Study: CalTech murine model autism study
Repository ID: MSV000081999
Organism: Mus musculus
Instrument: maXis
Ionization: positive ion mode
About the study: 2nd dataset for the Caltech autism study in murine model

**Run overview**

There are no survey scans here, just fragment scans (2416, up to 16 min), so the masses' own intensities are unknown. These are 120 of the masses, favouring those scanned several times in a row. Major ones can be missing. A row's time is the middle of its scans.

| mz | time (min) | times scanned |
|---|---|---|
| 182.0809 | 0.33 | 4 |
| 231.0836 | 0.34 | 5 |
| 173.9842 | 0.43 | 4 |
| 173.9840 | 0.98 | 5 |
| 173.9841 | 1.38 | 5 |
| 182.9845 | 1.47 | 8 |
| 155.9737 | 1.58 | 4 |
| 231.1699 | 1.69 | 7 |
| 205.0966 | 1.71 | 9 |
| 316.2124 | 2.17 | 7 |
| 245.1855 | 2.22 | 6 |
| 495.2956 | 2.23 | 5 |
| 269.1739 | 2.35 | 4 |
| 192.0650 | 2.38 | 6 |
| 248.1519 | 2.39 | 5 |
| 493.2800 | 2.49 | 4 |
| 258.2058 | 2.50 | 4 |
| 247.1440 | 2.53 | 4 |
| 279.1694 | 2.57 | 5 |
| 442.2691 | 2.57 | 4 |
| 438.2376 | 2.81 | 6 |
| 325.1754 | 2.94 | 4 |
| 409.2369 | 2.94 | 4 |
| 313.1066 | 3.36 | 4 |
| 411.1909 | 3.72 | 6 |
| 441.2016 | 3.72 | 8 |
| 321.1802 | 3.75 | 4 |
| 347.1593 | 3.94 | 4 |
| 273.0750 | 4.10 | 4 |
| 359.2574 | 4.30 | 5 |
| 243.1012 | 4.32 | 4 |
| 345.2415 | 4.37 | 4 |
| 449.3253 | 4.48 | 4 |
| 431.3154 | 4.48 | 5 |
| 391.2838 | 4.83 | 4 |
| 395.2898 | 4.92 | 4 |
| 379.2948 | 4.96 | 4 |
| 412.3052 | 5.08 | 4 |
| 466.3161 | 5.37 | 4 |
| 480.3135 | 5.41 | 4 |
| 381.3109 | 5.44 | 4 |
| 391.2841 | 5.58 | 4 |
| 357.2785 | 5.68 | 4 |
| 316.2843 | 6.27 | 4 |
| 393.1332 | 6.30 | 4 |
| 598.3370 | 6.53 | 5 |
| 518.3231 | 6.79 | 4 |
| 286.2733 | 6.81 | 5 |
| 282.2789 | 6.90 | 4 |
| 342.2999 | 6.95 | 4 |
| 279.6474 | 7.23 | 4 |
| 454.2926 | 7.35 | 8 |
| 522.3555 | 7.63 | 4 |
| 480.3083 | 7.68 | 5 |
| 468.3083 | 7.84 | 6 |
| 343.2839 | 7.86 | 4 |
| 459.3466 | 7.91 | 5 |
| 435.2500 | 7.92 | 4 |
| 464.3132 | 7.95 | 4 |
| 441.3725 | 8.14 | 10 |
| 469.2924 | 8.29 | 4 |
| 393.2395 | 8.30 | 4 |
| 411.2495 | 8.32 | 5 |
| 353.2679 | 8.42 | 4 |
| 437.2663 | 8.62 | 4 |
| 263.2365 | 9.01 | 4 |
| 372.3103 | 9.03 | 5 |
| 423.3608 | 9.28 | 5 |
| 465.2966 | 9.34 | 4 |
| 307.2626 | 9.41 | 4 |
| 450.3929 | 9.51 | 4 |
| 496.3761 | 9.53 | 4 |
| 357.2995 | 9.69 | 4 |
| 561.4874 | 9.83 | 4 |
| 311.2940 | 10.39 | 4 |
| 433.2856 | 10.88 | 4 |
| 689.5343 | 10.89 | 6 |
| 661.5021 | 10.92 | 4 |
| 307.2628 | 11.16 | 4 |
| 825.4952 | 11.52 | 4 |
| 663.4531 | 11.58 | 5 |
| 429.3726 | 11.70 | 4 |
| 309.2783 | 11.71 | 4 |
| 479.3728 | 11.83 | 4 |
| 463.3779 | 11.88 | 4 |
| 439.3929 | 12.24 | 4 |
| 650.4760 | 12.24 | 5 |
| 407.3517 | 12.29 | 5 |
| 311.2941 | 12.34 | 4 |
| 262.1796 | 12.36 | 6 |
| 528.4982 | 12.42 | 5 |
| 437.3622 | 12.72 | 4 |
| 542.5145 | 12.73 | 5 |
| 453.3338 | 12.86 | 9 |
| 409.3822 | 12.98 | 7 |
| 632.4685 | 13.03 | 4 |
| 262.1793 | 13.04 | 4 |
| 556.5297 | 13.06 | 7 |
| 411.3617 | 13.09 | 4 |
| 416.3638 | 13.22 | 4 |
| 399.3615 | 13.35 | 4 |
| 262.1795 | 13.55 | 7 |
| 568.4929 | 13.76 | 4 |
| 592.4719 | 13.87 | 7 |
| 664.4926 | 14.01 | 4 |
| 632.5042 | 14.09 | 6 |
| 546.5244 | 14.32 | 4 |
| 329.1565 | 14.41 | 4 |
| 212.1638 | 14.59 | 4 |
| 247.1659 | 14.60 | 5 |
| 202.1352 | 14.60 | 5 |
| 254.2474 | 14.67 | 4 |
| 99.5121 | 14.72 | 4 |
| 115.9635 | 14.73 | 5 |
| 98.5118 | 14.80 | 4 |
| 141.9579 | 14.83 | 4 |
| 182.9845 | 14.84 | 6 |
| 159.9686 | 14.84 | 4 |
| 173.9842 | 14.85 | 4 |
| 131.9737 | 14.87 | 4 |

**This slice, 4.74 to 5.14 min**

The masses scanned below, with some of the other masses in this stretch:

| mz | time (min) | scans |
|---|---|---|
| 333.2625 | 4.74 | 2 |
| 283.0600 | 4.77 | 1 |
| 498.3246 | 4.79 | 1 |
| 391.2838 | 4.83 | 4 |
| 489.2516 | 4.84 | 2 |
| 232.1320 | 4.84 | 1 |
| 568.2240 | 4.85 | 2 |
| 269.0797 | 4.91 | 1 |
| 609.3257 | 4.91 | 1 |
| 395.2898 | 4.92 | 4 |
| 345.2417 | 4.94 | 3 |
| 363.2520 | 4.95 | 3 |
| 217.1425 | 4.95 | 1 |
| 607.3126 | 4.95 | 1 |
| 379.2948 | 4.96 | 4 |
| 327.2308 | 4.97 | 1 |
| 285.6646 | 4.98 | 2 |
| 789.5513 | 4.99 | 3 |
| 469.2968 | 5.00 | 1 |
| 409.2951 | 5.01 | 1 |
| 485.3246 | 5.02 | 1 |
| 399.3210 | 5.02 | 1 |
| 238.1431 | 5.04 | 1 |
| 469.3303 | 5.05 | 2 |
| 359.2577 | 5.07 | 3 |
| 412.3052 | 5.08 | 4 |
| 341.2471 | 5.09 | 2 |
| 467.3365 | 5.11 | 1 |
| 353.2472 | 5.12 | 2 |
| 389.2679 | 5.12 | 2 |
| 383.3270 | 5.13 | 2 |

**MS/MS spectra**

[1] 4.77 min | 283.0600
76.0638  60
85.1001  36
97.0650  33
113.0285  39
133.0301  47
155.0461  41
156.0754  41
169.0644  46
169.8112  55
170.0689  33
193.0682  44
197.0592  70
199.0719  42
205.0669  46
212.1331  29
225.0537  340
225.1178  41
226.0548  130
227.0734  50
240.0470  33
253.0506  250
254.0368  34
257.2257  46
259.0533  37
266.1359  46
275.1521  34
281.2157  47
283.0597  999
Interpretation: [M+H]+ of C16H10O5; probably Pseudobaptigenin, O=c1c(-c2ccc3c(c2)OCO3)coc2cc(O)ccc12 or a near isomer.

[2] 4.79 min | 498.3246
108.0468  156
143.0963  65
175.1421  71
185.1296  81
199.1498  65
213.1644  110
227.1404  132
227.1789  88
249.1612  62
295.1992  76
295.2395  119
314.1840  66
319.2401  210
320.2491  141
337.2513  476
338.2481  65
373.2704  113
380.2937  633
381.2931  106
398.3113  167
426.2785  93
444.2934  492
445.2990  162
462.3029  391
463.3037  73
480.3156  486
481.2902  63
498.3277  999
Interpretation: Losses from the precursor: 2 H2O to 462.3029, 3 H2O to 444.2934. No confident formula. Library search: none.

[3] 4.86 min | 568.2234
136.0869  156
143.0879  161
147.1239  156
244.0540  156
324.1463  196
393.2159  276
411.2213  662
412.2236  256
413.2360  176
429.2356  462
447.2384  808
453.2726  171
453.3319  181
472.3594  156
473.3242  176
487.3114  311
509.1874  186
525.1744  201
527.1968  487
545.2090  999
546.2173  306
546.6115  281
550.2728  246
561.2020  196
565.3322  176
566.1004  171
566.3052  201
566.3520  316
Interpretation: By mass alone: 147.1239 C5H15N4O+. No confident formula. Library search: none.

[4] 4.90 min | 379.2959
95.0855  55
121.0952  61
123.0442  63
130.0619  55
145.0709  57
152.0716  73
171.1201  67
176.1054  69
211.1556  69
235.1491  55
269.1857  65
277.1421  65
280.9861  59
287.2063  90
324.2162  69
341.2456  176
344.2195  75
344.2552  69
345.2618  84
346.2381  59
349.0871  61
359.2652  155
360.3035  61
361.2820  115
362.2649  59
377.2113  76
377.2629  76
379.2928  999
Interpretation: Best ion formula, uncertain: C22H39N2O3+. This scan alone may not settle the call.

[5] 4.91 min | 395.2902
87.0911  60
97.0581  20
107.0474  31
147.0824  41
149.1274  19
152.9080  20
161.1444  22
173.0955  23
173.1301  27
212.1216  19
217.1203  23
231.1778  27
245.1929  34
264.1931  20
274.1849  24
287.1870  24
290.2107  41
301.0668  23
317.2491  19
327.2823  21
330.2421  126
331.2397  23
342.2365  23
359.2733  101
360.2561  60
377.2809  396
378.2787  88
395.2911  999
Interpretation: The ion is C22H39N2O4+.

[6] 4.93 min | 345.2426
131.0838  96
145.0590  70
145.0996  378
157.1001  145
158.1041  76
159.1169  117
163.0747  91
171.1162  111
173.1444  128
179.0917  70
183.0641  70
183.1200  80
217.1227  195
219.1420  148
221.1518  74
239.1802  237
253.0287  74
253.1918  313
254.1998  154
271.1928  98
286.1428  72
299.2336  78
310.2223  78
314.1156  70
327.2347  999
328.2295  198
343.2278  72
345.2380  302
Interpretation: The ion is C22H33O3+.

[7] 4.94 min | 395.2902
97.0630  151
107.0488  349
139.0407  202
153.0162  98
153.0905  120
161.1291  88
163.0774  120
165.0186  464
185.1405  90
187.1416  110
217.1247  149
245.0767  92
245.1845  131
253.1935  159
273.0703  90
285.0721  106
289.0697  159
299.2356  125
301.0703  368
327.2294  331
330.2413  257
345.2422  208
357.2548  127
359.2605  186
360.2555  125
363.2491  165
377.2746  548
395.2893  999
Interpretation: The ion is C22H39N2O4+. This scan alone may not settle the call.

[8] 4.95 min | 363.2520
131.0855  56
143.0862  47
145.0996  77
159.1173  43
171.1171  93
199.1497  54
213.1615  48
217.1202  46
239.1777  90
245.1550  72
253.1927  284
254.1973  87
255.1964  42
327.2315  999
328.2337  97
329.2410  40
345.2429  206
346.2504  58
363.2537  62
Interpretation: The ion is C22H35O4+. This scan alone may not settle the call.
Fragment ions: m/z 131.0855 C10H11+; m/z 143.0862 C11H11+; m/z 159.1173 C12H15+; m/z 171.1171 C13H15+; m/z 327.2315 C22H31O2+; m/z 345.2429 C22H33O3+; m/z 363.2537 C22H35O4+ (precursor)
Chance of each structure for C22H34O4 [M+H]+: CC1C(=O)OC2CC3C4CCC5CC(O)C(O)CC5(C)C4CCC3(C)C21 (0.13); CC1C(=O)OC2CC3C4CCC5CC(O)CCC5(C)C4CC(O)C3(C)C21 (0.05); COCC(O)C1(O)CC=C2C3CC=C4CC(O)CCC4(C)C3CCC21C (0.05); not listed (0.77)

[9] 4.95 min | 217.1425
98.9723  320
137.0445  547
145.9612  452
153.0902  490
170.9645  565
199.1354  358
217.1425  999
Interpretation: Best ion formula, uncertain: C11H21O4+. This scan alone may not settle the call.

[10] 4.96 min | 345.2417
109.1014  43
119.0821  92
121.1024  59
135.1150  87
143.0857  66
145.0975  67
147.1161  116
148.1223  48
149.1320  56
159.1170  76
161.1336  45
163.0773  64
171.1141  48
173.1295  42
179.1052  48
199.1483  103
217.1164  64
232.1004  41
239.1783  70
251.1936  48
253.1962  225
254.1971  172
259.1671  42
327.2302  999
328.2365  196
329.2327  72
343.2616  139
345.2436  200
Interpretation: The ion is C22H33O3+. This scan alone may not settle the call.
Fragment ions: m/z 109.1014 C8H13+; m/z 143.0857 C11H11+; m/z 147.1161 C11H15+; m/z 149.1320 C11H17+; m/z 159.1170 C12H15+; m/z 199.1483 C15H19+; m/z 239.1783 C18H23+; m/z 327.2302 C22H31O2+; m/z 345.2436 C22H33O3+ (precursor)

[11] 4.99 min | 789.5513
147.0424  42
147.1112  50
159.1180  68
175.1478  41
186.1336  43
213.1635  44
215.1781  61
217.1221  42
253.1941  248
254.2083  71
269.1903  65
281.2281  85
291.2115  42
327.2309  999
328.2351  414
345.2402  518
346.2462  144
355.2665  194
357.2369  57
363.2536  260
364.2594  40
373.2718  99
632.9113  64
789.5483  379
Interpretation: Best ion formula, uncertain: C46H77O10+. This scan alone may not settle the call.
Fragment ions: m/z 175.1478 C13H19+; m/z 213.1635 C16H21+; m/z 215.1781 C16H23+; m/z 217.1221 C14H17O2+; m/z 253.1941 C19H25+; m/z 269.1903 C19H25O+; m/z 327.2309 C22H31O2+; m/z 345.2402 C22H33O3+; m/z 363.2536 C22H35O4+; m/z 373.2718 C24H37O3+; m/z 789.5483 C46H77O10+ (precursor)
Chance of each structure for C23H38O5 [2M+H]+: Norcholic acid, CC(CC(=O)O)C1CCC2C3C(O)CC4CC(O)CCC4(C)C3CC(O)C12C (0.24); Noravicholic acid, CC(CC(=O)O)C1C(O)CC2C3C(O)CC4CC(O)CCC4(C)C3CCC21C (0.06); not listed (0.70)

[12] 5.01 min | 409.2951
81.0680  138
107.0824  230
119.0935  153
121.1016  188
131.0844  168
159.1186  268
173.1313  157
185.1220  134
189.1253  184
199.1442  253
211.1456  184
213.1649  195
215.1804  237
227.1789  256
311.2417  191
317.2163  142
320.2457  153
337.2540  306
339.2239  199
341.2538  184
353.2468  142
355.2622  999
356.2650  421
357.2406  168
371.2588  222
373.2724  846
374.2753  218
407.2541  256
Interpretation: [M+H]+ of C24H40O5; a weak lead is cholic acid, CC(CCC(=O)O)C1CCC2C3C(O)CC4CC(O)CCC4(C)C3CC(O)C12C or something close to it. Much of the strong signal is not assigned to this ion.

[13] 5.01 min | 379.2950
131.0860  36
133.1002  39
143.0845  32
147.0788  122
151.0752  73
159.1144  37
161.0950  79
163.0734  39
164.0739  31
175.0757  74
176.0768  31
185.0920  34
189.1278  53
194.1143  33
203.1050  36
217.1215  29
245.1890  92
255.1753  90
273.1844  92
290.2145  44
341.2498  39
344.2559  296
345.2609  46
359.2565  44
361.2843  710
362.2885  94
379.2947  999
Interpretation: Likely formula C22H38N2O3 ([M+H]+, ion C22H39N2O3+).
Fragment ions: m/z 131.0860 C10H11+; m/z 133.1002 C10H13+; m/z 143.0845 C11H11+; m/z 151.0752 C9H11O2+; m/z 161.0950 C11H13O+; m/z 175.0757 C11H11O2+; m/z 185.0920 C8H13N2O3+; m/z 189.1278 C13H17O+; m/z 245.1890 C17H25O+; m/z 361.2843 C22H37N2O2+; m/z 379.2947 C22H39N2O3+ (precursor)

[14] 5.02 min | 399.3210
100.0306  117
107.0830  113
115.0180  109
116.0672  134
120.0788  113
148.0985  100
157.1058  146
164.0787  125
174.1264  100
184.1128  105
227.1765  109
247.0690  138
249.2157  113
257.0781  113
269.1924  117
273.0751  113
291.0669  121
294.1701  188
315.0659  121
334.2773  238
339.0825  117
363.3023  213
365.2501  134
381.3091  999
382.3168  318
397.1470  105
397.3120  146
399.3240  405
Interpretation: Best ion formula, uncertain: C22H43N2O4+.

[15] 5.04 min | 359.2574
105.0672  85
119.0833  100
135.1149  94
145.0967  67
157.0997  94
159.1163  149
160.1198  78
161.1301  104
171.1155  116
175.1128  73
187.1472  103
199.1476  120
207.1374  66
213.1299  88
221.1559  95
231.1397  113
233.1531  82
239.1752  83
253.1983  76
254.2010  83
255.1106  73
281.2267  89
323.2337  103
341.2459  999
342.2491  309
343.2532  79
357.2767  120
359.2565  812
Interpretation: The ion is C23H35O3+. Likely class: Steroids and steroid derivatives.
Fragment ions: m/z 159.1163 C12H15+; m/z 171.1155 C13H15+; m/z 187.1472 C14H19+; m/z 199.1476 C15H19+; m/z 207.1374 C13H19O2+; m/z 233.1531 C15H21O2+; m/z 281.2267 C21H29+; m/z 341.2459 C23H33O2+; m/z 359.2565 C23H35O3+ (precursor)
Chance of each structure for C23H38O5 [M+H-2H2O]+: Norcholic acid, CC(CC(=O)O)C1CCC2C3C(O)CC4CC(O)CCC4(C)C3CC(O)C12C (0.20); not listed (0.80)

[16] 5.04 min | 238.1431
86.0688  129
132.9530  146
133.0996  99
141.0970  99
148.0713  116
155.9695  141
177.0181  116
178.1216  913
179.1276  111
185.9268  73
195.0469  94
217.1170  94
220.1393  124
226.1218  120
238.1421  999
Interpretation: Best ion formula, uncertain: C13H20NO3+.

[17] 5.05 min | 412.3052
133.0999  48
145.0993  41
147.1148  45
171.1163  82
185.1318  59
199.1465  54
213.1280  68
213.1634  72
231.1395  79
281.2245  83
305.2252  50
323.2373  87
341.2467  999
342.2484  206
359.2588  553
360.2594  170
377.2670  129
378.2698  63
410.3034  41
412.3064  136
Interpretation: Tentatively Norcholic acid, CC(CC(=O)O)C1CCC2C3C(O)CC4CC(O)CCC4(C)C3CC(O)C12C (C23H38O5, [M+NH4]+). Likely class: Steroids and steroid derivatives.
Fragment ions: m/z 133.0999 C10H13+; m/z 171.1163 C13H15+; m/z 185.1318 C14H17+; m/z 213.1634 C16H21+; m/z 323.2373 C23H31O+; m/z 341.2467 C23H33O2+; m/z 359.2588 C23H35O3+; m/z 377.2670 C23H37O4+
Chance of each structure for C23H38O5 [M+NH4]+: Norcholic acid, CC(CC(=O)O)C1CCC2C3C(O)CC4CC(O)CCC4(C)C3CC(O)C12C (0.59); Noravicholic acid, CC(CC(=O)O)C1C(O)CC2C3C(O)CC4CC(O)CCC4(C)C3CCC21C (0.08); CC(CCC(=O)O)C1CCC2C1C(O)CC1C2C(O)CC2CC(O)CCC21C (0.05); CC12CCC(O)CC1CC(O)C1C2CC(O)C2(C)C(CCCC(=O)O)CCC12 (0.03); CC(CCC(=O)O)C1CCC2C3C(O)CC4CC(O)CCC4C3CC(O)C12C (0.03); not listed (0.22)

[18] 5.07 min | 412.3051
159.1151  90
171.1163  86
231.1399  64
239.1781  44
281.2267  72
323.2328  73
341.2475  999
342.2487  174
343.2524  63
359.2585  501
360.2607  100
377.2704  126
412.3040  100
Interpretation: Tentatively Norcholic acid, CC(CC(=O)O)C1CCC2C3C(O)CC4CC(O)CCC4(C)C3CC(O)C12C (C23H38O5, [M+NH4]+). Likely class: Steroids and steroid derivatives. This scan alone may not settle the call.
Fragment ions: m/z 171.1163 C13H15+; m/z 281.2267 C21H29+; m/z 341.2475 C23H33O2+; m/z 359.2585 C23H35O3+; m/z 412.3040 C23H42NO5+ (precursor)
Chance of each structure for C23H38O5 [M+NH4]+: Norcholic acid, CC(CC(=O)O)C1CCC2C3C(O)CC4CC(O)CCC4(C)C3CC(O)C12C (0.56); CC(CCC(=O)O)C1CCC2C1C(O)CC1C2C(O)CC2CC(O)CCC21C (0.05); Noravicholic acid, CC(CC(=O)O)C1C(O)CC2C3C(O)CC4CC(O)CCC4(C)C3CCC21C (0.04); not listed (0.35)

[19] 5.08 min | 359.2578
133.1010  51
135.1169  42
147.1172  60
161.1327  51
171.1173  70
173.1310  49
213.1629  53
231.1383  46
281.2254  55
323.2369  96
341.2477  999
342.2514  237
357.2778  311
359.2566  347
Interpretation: Comes out with scan 17, and the two masses fit one molecule, C23H38O5, as [M+NH4]+ there and [M+H-2H2O]+ here. That would make the ion C23H35O3+.
Fragment ions: m/z 133.1010 C10H13+; m/z 135.1169 C10H15+; m/z 147.1172 C11H15+; m/z 161.1327 C12H17+; m/z 171.1173 C13H15+; m/z 213.1629 C16H21+; m/z 231.1383 C15H19O2+; m/z 281.2254 C21H29+; m/z 323.2369 C23H31O+; m/z 341.2477 C23H33O2+; m/z 359.2566 C23H35O3+ (precursor)
Chance of each structure for C23H38O5 [M+H-2H2O]+: Noravicholic acid, CC(CC(=O)O)C1C(O)CC2C3C(O)CC4CC(O)CCC4(C)C3CCC21C (0.11); Norcholic acid, CC(CC(=O)O)C1CCC2C3C(O)CC4CC(O)CCC4(C)C3CC(O)C12C (0.03); not listed (0.86)

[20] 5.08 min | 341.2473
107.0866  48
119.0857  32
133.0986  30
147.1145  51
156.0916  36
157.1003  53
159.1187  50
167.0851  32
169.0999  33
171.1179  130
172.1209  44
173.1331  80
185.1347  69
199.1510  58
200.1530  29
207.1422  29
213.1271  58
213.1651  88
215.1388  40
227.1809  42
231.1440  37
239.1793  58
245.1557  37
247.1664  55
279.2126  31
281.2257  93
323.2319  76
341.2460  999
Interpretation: The ion is C23H33O2+.

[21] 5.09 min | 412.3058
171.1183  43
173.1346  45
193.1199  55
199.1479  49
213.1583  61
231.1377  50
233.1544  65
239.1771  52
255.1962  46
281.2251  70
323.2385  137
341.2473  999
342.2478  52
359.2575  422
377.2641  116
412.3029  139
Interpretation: Tentatively Norcholic acid, CC(CC(=O)O)C1CCC2C3C(O)CC4CC(O)CCC4(C)C3CC(O)C12C (C23H38O5, [M+NH4]+). Likely class: Steroids and steroid derivatives. This scan alone may not settle the call.
Fragment ions: m/z 199.1479 C15H19+; m/z 281.2251 C21H29+; m/z 341.2473 C23H33O2+; m/z 359.2575 C23H35O3+; m/z 412.3029 C23H42NO5+ (precursor)
Chance of each structure for C23H38O5 [M+NH4]+: Norcholic acid, CC(CC(=O)O)C1CCC2C3C(O)CC4CC(O)CCC4(C)C3CC(O)C12C (0.56); CC(CCC(=O)O)C1CCC2C1C(O)CC1C2C(O)CC2CC(O)CCC21C (0.05); Noravicholic acid, CC(CC(=O)O)C1C(O)CC2C3C(O)CC4CC(O)CCC4(C)C3CCC21C (0.04); not listed (0.35)

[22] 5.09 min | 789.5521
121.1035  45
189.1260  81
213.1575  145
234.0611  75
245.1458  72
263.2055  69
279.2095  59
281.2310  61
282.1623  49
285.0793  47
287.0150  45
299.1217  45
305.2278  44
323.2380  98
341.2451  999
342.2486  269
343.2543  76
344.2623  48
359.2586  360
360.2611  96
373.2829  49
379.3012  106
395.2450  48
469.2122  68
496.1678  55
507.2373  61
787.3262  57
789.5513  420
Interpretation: Best ion formula, uncertain: C46H77O10+.

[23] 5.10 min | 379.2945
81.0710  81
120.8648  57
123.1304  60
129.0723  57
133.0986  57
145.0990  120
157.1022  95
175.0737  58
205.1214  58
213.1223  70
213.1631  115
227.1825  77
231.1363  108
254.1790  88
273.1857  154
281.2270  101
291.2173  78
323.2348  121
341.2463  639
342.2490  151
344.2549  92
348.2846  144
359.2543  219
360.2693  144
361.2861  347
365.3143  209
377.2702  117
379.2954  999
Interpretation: Best ion formula, uncertain: C22H39N2O3+. This scan alone may not settle the call. Much of the strong signal is not assigned to this ion.

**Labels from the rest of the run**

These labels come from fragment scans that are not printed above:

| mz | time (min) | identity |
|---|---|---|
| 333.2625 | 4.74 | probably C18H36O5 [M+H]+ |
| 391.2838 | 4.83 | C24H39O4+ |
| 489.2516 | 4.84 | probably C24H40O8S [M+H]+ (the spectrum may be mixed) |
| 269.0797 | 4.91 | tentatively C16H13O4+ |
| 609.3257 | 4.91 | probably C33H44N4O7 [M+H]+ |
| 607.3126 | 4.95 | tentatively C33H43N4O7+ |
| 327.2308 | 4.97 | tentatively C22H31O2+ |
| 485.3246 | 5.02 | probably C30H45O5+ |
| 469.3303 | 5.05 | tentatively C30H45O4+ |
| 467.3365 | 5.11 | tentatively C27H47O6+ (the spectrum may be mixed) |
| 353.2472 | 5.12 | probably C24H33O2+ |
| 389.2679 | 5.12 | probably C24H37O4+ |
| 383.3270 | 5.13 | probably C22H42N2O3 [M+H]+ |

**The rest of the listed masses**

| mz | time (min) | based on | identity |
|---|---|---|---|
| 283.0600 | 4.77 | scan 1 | likely Pseudobaptigenin or an isomer, C16H10O5 [M+H]+ |
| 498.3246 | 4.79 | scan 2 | unlabelled |
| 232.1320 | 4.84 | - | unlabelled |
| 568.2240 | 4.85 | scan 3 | unlabelled |
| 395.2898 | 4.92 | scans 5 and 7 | probably C22H39N2O4+ |
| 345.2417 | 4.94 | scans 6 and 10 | probably C22H33O3+ |
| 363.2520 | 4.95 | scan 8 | probably C22H35O4+ |
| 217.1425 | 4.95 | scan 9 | tentatively C11H21O4+ |
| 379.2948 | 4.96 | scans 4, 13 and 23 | probably C22H38N2O3 [M+H]+ |
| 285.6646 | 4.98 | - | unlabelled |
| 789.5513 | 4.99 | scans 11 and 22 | tentatively C46H77O10+ |
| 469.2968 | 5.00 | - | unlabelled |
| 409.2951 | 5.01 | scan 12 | tentatively cholic acid or an isomer, C24H40O5 [M+H]+ (the spectrum may be mixed) |
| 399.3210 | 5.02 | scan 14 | tentatively C22H43N2O4+ |
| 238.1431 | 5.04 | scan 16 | tentatively C13H20NO3+ |
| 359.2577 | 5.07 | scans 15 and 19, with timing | probably [M+H-2H2O]+ of the molecule that gives 412.3052 (tentatively Norcholic acid) |
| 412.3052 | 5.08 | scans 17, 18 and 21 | tentatively Norcholic acid, C23H38O5 [M+NH4]+ |
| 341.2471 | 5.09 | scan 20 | probably C23H33O2+ |

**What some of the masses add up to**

- At 5.08 min, 2 masses probably come from one molecule, tentatively Norcholic acid (C23H38O5): 412.3052 [M+NH4]+ and 359.2577 [M+H-2H2O]+.